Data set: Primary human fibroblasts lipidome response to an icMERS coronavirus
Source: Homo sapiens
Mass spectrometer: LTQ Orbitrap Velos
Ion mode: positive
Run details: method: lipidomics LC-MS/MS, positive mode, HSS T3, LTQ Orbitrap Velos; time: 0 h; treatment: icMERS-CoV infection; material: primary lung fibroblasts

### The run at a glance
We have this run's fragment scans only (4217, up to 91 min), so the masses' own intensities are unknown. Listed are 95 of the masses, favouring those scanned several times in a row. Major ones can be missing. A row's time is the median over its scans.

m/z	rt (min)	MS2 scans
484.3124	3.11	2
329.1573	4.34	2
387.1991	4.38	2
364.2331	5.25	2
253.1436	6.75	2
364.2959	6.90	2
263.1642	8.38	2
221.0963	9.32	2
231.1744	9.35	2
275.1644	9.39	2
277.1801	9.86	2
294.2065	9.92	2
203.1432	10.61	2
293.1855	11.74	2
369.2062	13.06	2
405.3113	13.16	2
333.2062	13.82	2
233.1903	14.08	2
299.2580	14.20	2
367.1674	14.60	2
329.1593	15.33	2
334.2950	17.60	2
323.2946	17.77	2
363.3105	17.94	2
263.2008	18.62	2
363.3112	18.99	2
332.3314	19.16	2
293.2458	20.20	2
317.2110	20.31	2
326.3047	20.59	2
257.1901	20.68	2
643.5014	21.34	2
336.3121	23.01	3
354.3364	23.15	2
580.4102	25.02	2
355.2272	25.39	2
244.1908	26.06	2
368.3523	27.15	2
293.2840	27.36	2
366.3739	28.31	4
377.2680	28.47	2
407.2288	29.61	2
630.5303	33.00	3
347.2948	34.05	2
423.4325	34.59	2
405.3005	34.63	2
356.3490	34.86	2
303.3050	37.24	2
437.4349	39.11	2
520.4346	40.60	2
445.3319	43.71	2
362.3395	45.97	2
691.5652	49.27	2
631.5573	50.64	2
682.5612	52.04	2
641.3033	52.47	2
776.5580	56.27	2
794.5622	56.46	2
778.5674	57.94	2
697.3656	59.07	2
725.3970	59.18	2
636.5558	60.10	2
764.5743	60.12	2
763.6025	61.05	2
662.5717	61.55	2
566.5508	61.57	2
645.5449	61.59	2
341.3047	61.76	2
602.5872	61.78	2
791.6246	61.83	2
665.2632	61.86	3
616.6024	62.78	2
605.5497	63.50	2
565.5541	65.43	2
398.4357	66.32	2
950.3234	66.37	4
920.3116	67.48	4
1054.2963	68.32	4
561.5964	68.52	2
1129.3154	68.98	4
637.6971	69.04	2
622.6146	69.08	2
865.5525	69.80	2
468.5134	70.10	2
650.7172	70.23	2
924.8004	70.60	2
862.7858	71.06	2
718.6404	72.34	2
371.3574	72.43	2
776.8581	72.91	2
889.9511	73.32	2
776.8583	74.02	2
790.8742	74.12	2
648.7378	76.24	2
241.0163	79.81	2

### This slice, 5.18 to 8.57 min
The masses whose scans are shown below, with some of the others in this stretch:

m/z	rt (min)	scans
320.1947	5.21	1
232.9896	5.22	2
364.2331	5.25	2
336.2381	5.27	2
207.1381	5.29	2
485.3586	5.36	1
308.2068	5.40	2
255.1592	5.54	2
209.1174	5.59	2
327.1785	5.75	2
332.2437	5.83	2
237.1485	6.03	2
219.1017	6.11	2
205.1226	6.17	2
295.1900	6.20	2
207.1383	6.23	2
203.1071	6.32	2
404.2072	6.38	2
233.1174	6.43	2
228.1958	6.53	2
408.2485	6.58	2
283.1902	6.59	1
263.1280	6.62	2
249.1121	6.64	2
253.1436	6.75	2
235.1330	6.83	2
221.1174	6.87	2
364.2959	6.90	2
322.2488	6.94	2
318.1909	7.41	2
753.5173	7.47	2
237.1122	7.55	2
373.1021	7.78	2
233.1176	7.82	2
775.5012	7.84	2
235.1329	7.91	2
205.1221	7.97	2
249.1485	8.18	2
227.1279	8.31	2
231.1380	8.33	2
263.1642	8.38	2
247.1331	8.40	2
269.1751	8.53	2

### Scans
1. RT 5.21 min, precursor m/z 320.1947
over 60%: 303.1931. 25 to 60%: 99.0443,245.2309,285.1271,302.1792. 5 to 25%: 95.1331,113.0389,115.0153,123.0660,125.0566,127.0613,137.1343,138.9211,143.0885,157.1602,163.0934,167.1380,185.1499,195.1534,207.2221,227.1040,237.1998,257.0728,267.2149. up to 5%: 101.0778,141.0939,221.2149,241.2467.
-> By mass alone: 113.0389 C9H5+, 99.0443 C5H7O2+.

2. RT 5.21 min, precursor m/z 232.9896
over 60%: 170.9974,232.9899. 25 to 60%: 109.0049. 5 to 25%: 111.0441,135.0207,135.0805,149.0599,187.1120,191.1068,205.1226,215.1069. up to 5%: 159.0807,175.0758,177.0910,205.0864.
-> Tentative composition C6H12Cl2O3P+.

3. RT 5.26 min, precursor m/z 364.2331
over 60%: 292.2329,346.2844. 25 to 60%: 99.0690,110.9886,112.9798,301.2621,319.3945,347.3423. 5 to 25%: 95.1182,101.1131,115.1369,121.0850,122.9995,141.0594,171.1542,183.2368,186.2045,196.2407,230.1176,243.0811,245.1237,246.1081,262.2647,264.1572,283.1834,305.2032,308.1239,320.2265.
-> Tentative composition C17H34NO7+. Another ion of the same compound would help confirm this. Some main peaks are unassigned, so the spectrum may be mixed.

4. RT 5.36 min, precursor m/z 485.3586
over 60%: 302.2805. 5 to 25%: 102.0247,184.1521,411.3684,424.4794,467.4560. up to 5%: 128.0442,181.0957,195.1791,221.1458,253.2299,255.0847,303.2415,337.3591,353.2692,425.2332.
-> Tentatively CC1(C)CC(OC(=O)CCC(=O)OC2CC(C)(C)N(CCO)C(C)(C)C2)CC(C)(C)N1CCO (C26H48N2O6, [M+H]+). A better scan would help confirm this. Estimated probability 0.67.
Chance of each structure for C26H48N2O6 [M+H]+: CC1(C)CC(OC(=O)CCC(=O)OC2CC(C)(C)N(CCO)C(C)(C)C2)CC(C)(C)N1CCO, p=0.67 | CCON1C(C)(C)CC(OC(=O)CCC(=O)OC2CC(C)(C)N(OCC)C(C)(C)C2)CC1(C)C, p=0.04 | none of these, p=0.29
Assigned peaks: 353.2692 C21H37O4+

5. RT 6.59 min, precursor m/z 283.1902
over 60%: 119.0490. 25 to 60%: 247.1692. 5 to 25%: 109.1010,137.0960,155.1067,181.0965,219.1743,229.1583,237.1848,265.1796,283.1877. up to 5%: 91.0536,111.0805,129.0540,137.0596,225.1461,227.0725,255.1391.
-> Composition C16H27O4+; not identified further. Estimated probability 0.99.
Assigned peaks: 109.1010 C8H13+ | 119.0490 C8H7O+ | 137.0960 C9H13O+ | 155.1067 C9H15O2+ | 219.1743 C15H23O+ (loss of CH2O2 + H2O) | 229.1583 C16H21O+ (loss of 3 H2O) | 237.1848 C15H25O2+ (loss of CH2O2) | 247.1692 C16H23O2+ (loss of 2 H2O) | 265.1796 C16H25O3+ (loss of H2O) | 283.1877 precursor

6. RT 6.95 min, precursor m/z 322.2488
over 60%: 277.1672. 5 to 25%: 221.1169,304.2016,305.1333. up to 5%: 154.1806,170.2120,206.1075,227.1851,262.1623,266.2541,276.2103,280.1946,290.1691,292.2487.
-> Tentative composition C18H32N3O2+. A better scan would help confirm this. Some main peaks are unassigned, so the spectrum may be mixed.

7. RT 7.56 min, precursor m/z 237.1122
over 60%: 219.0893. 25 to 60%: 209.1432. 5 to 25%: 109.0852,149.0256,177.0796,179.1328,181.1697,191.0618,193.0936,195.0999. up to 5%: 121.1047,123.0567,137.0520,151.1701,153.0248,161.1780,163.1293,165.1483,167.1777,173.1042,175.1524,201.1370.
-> Composition C13H17O4+; not identified further. A better scan would help confirm this. Some main peaks are unassigned, so the spectrum may be mixed.

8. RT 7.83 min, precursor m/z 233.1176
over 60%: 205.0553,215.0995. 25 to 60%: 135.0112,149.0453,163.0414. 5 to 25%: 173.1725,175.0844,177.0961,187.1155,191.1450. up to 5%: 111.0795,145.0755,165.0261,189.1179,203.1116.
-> Tentative composition C14H17O3+. A better scan would help confirm this. Some main peaks are unassigned, so the spectrum may be mixed.

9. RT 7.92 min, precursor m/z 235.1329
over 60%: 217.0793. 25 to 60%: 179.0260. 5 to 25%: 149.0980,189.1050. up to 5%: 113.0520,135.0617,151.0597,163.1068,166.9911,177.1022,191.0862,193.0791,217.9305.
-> Composition C14H19O3+; not identified further. A better scan would help confirm this. Some main peaks are unassigned, so the spectrum may be mixed.

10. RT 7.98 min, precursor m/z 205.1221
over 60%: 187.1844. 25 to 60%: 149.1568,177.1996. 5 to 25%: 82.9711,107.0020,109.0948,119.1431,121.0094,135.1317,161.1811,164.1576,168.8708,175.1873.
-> Composition C13H17O2+; not identified further. A better scan would help confirm this. Some main peaks are unassigned, so the spectrum may be mixed.

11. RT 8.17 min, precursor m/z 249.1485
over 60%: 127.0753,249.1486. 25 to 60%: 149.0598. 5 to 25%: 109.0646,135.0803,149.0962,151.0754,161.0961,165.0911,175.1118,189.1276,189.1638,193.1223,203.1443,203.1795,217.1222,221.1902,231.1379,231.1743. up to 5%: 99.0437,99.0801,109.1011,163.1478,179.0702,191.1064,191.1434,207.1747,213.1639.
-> Composition C15H21O3+; not identified further. Estimated probability 1.00.
Assigned peaks: 109.0646 C7H9O+ | 127.0753 C7H11O2+ | 135.0803 C9H11O+ | 149.0598 C9H9O2+ | 149.0962 C10H13O+ | 151.0754 C9H11O2+ (loss of C6H10O) | 161.0961 C11H13O+ (loss of C4H8O2) | 163.1478 C12H19+ (loss of C3H2O3) | 165.0911 C10H13O2+ (loss of C5H8O) | 175.1118 C12H15O+ (loss of C3H6O2) | 189.1276 C13H17O+ (loss of C2H4O2) | 191.1064 C12H15O2+ (loss of C3H6O) | 193.1223 C12H17O2+ (loss of C3H4O) | 217.1222 C14H17O2+ (loss of CH4O) | 231.1379 C15H19O2+ (loss of H2O) | 249.1486 precursor

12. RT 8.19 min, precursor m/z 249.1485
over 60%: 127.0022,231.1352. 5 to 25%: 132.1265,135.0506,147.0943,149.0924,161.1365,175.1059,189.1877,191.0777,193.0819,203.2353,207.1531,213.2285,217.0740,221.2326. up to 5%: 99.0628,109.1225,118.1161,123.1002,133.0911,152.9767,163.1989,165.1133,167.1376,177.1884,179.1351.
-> Tentative composition C15H21O3+. Some main peaks are unassigned, so the spectrum may be mixed.

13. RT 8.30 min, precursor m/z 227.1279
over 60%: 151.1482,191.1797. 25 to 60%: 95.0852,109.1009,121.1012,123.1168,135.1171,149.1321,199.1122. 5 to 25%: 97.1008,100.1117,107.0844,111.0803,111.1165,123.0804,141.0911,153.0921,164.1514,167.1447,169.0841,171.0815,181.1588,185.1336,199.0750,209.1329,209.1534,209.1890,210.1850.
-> Likely formula C12H18O4 ([M+H]+, ion C12H19O4+). Estimated probability 0.88.
Assigned peaks: 95.0852 C7H11+ | 97.1008 C7H13+ | 109.1009 C8H13+ | 111.0803 C7H11O+ | 111.1165 C8H15+ | 121.1012 C9H13+ | 123.0804 C8H11O+ | 123.1168 C9H15+ | 135.1171 C10H15+ (loss of C2H4O4) | 141.0911 C8H13O2+ (loss of C4H6O2) | 149.1321 C11H17+ (loss of CH2O4)

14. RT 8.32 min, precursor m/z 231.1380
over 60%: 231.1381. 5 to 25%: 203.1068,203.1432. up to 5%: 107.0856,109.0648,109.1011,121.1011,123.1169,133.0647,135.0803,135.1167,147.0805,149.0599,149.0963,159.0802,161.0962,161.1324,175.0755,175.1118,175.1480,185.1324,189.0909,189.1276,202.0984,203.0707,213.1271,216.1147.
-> Composition C15H19O2+; not identified further. Estimated probability 1.00.
Assigned peaks: 107.0856 C8H11+ | 109.0648 C7H9O+ | 109.1011 C8H13+ | 121.1011 C9H13+ | 123.1169 C9H15+ | 133.0647 C9H9O+ (loss of C6H10O) | 135.0803 C9H11O+ (loss of C6H8O) | 135.1167 C10H15+ (loss of C5H4O2) | 147.0805 C10H11O+ (loss of C5H8O) | 149.0599 C9H9O2+ (loss of C6H10) | 149.0963 C10H13O+ (loss of C5H6O) | 161.0962 C11H13O+ (loss of C4H6O) | 161.1324 C12H17+ (loss of C3H2O2) | 175.0755 C11H11O2+ (loss of C4H8) | 175.1118 C12H15O+ (loss of C3H4O) | 175.1480 C13H19+ (loss of C2O2) | 185.1324 C14H17+ (loss of CH2O2) | 189.0909 C12H13O2+ (loss of C3H6) | 189.1276 C13H17O+ (loss of C2H2O) | 203.1068 C13H15O2+ (loss of C2H4) | 203.1432 C14H19O+ (loss of CO) | 213.1271 C15H17O+ (loss of H2O) | 216.1147 C14H16O2+• | 231.1381 precursor

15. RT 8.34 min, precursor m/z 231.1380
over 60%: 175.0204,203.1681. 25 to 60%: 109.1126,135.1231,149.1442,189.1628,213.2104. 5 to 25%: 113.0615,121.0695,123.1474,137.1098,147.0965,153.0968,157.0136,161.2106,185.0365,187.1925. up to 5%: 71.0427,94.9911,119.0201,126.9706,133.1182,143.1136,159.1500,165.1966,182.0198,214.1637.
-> Composition C15H19O2+; not identified further. A better scan would help confirm this. Some main peaks are unassigned, so the spectrum may be mixed.

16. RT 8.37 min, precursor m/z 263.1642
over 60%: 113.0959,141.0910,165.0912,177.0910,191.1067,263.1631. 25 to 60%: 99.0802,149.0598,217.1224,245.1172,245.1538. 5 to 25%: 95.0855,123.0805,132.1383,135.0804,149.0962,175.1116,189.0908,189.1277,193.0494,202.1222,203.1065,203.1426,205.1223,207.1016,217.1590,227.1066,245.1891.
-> Likely formula C16H22O3 ([M+H]+, ion C16H23O3+). Estimated probability 0.95.
Assigned peaks: 95.0855 C7H11+ | 99.0802 C6H11O+ | 113.0959 C7H13O+ | 123.0805 C8H11O+ | 135.0804 C9H11O+ | 141.0910 C8H13O2+ | 149.0598 C9H9O2+ | 149.0962 C10H13O+ | 165.0912 C10H13O2+ (loss of C6H10O) | 175.1116 C12H15O+ (loss of C4H8O2) | 177.0910 C11H13O2+ (loss of C5H10O) | 189.0908 C12H13O2+ (loss of C4H10O) | 189.1277 C13H17O+ (loss of C3H6O2) | 191.1067 C12H15O2+ (loss of C4H8O) | 203.1065 C13H15O2+ (loss of C3H8O) | 203.1426 C14H19O+ (loss of C2H4O2) | 205.1223 C13H17O2+ (loss of C3H6O) | 207.1016 C12H15O3+ (loss of C4H8) | 217.1224 C14H17O2+ (loss of C2H6O) | 217.1590 C15H21O+ (loss of CH2O2) | 245.1538 C16H21O2+ (loss of H2O) | 263.1631 precursor

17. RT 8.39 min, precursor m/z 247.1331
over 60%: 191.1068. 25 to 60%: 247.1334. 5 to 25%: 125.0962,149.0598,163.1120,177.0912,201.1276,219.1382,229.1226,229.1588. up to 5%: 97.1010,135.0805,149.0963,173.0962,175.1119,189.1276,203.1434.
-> Composition C15H19O3+; not identified further. Estimated probability 1.00.
Assigned peaks: 125.0962 C8H13O+ | 149.0598 C9H9O2+ (loss of C6H10O) | 163.1120 C11H15O+ (loss of C4H4O2) | 173.0962 C12H13O+ (loss of C3H6O2) | 177.0912 C11H13O2+ (loss of C4H6O) | 191.1068 C12H15O2+ (loss of C3H4O) | 201.1276 C14H17O+ (loss of CH2O2) | 219.1382 C14H19O2+ (loss of CO) | 229.1226 C15H17O2+ (loss of H2O) | 247.1334 precursor

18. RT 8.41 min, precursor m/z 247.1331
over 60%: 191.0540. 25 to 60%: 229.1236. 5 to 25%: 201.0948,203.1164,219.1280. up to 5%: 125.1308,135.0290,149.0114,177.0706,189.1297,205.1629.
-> Composition C15H19O3+; not identified further. A better scan would help confirm this. Some main peaks are unassigned, so the spectrum may be mixed.

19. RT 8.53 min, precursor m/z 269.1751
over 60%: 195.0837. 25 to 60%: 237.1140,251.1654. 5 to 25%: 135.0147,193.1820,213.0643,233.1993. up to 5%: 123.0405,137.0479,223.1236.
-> Composition C15H25O4+; not identified further. A better scan would help confirm this. Some main peaks are unassigned, so the spectrum may be mixed.

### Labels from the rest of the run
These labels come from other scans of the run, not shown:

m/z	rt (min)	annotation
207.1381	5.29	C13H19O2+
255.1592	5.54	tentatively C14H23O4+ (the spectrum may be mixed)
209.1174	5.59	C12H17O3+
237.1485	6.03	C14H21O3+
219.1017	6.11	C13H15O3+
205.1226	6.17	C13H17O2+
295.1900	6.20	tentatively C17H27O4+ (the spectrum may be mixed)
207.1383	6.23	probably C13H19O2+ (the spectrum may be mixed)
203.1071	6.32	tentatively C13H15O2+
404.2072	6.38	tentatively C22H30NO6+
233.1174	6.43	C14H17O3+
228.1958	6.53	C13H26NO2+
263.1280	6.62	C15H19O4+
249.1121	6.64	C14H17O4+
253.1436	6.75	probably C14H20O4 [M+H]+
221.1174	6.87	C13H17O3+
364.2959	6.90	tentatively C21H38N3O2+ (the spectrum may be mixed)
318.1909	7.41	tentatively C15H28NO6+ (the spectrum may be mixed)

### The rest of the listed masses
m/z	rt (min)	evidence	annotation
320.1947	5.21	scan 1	not assigned
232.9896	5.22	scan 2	tentatively C6H12Cl2O3P+
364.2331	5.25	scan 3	tentatively C17H34NO7+ (the spectrum may be mixed)
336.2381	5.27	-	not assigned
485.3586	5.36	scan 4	tentatively CC1(C)CC(OC(=O)CCC(=O)OC2CC(C)(C)N(CCO)C(C)(C)C2)CC(C)(C)N1CCO, C26H48N2O6 [M+H]+, usually a lab contaminant
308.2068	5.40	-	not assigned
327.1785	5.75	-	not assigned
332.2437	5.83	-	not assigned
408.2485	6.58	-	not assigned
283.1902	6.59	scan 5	C16H27O4+
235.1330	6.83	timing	probably [M+H-H2O]+ of the molecule that gives 253.1436 (C14H20O4)
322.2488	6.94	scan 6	tentatively C18H32N3O2+ (the spectrum may be mixed)
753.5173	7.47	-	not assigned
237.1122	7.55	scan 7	probably C13H17O4+ (the spectrum may be mixed)
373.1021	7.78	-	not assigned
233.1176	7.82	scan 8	tentatively C14H17O3+ (the spectrum may be mixed)
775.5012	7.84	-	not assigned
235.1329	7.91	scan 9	probably C14H19O3+ (the spectrum may be mixed)
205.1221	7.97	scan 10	probably C13H17O2+ (the spectrum may be mixed)
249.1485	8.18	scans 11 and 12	C15H21O3+
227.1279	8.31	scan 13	probably C12H18O4 [M+H]+
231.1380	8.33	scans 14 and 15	C15H19O2+
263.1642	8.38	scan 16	probably C16H22O3 [M+H]+
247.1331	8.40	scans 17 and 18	C15H19O3+
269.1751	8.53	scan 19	probably C15H25O4+ (the spectrum may be mixed)

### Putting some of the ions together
- At 6.75 min, 2 masses probably come from one molecule, C14H20O4: 253.1436 [M+H]+ and 235.1330 [M+H-H2O]+.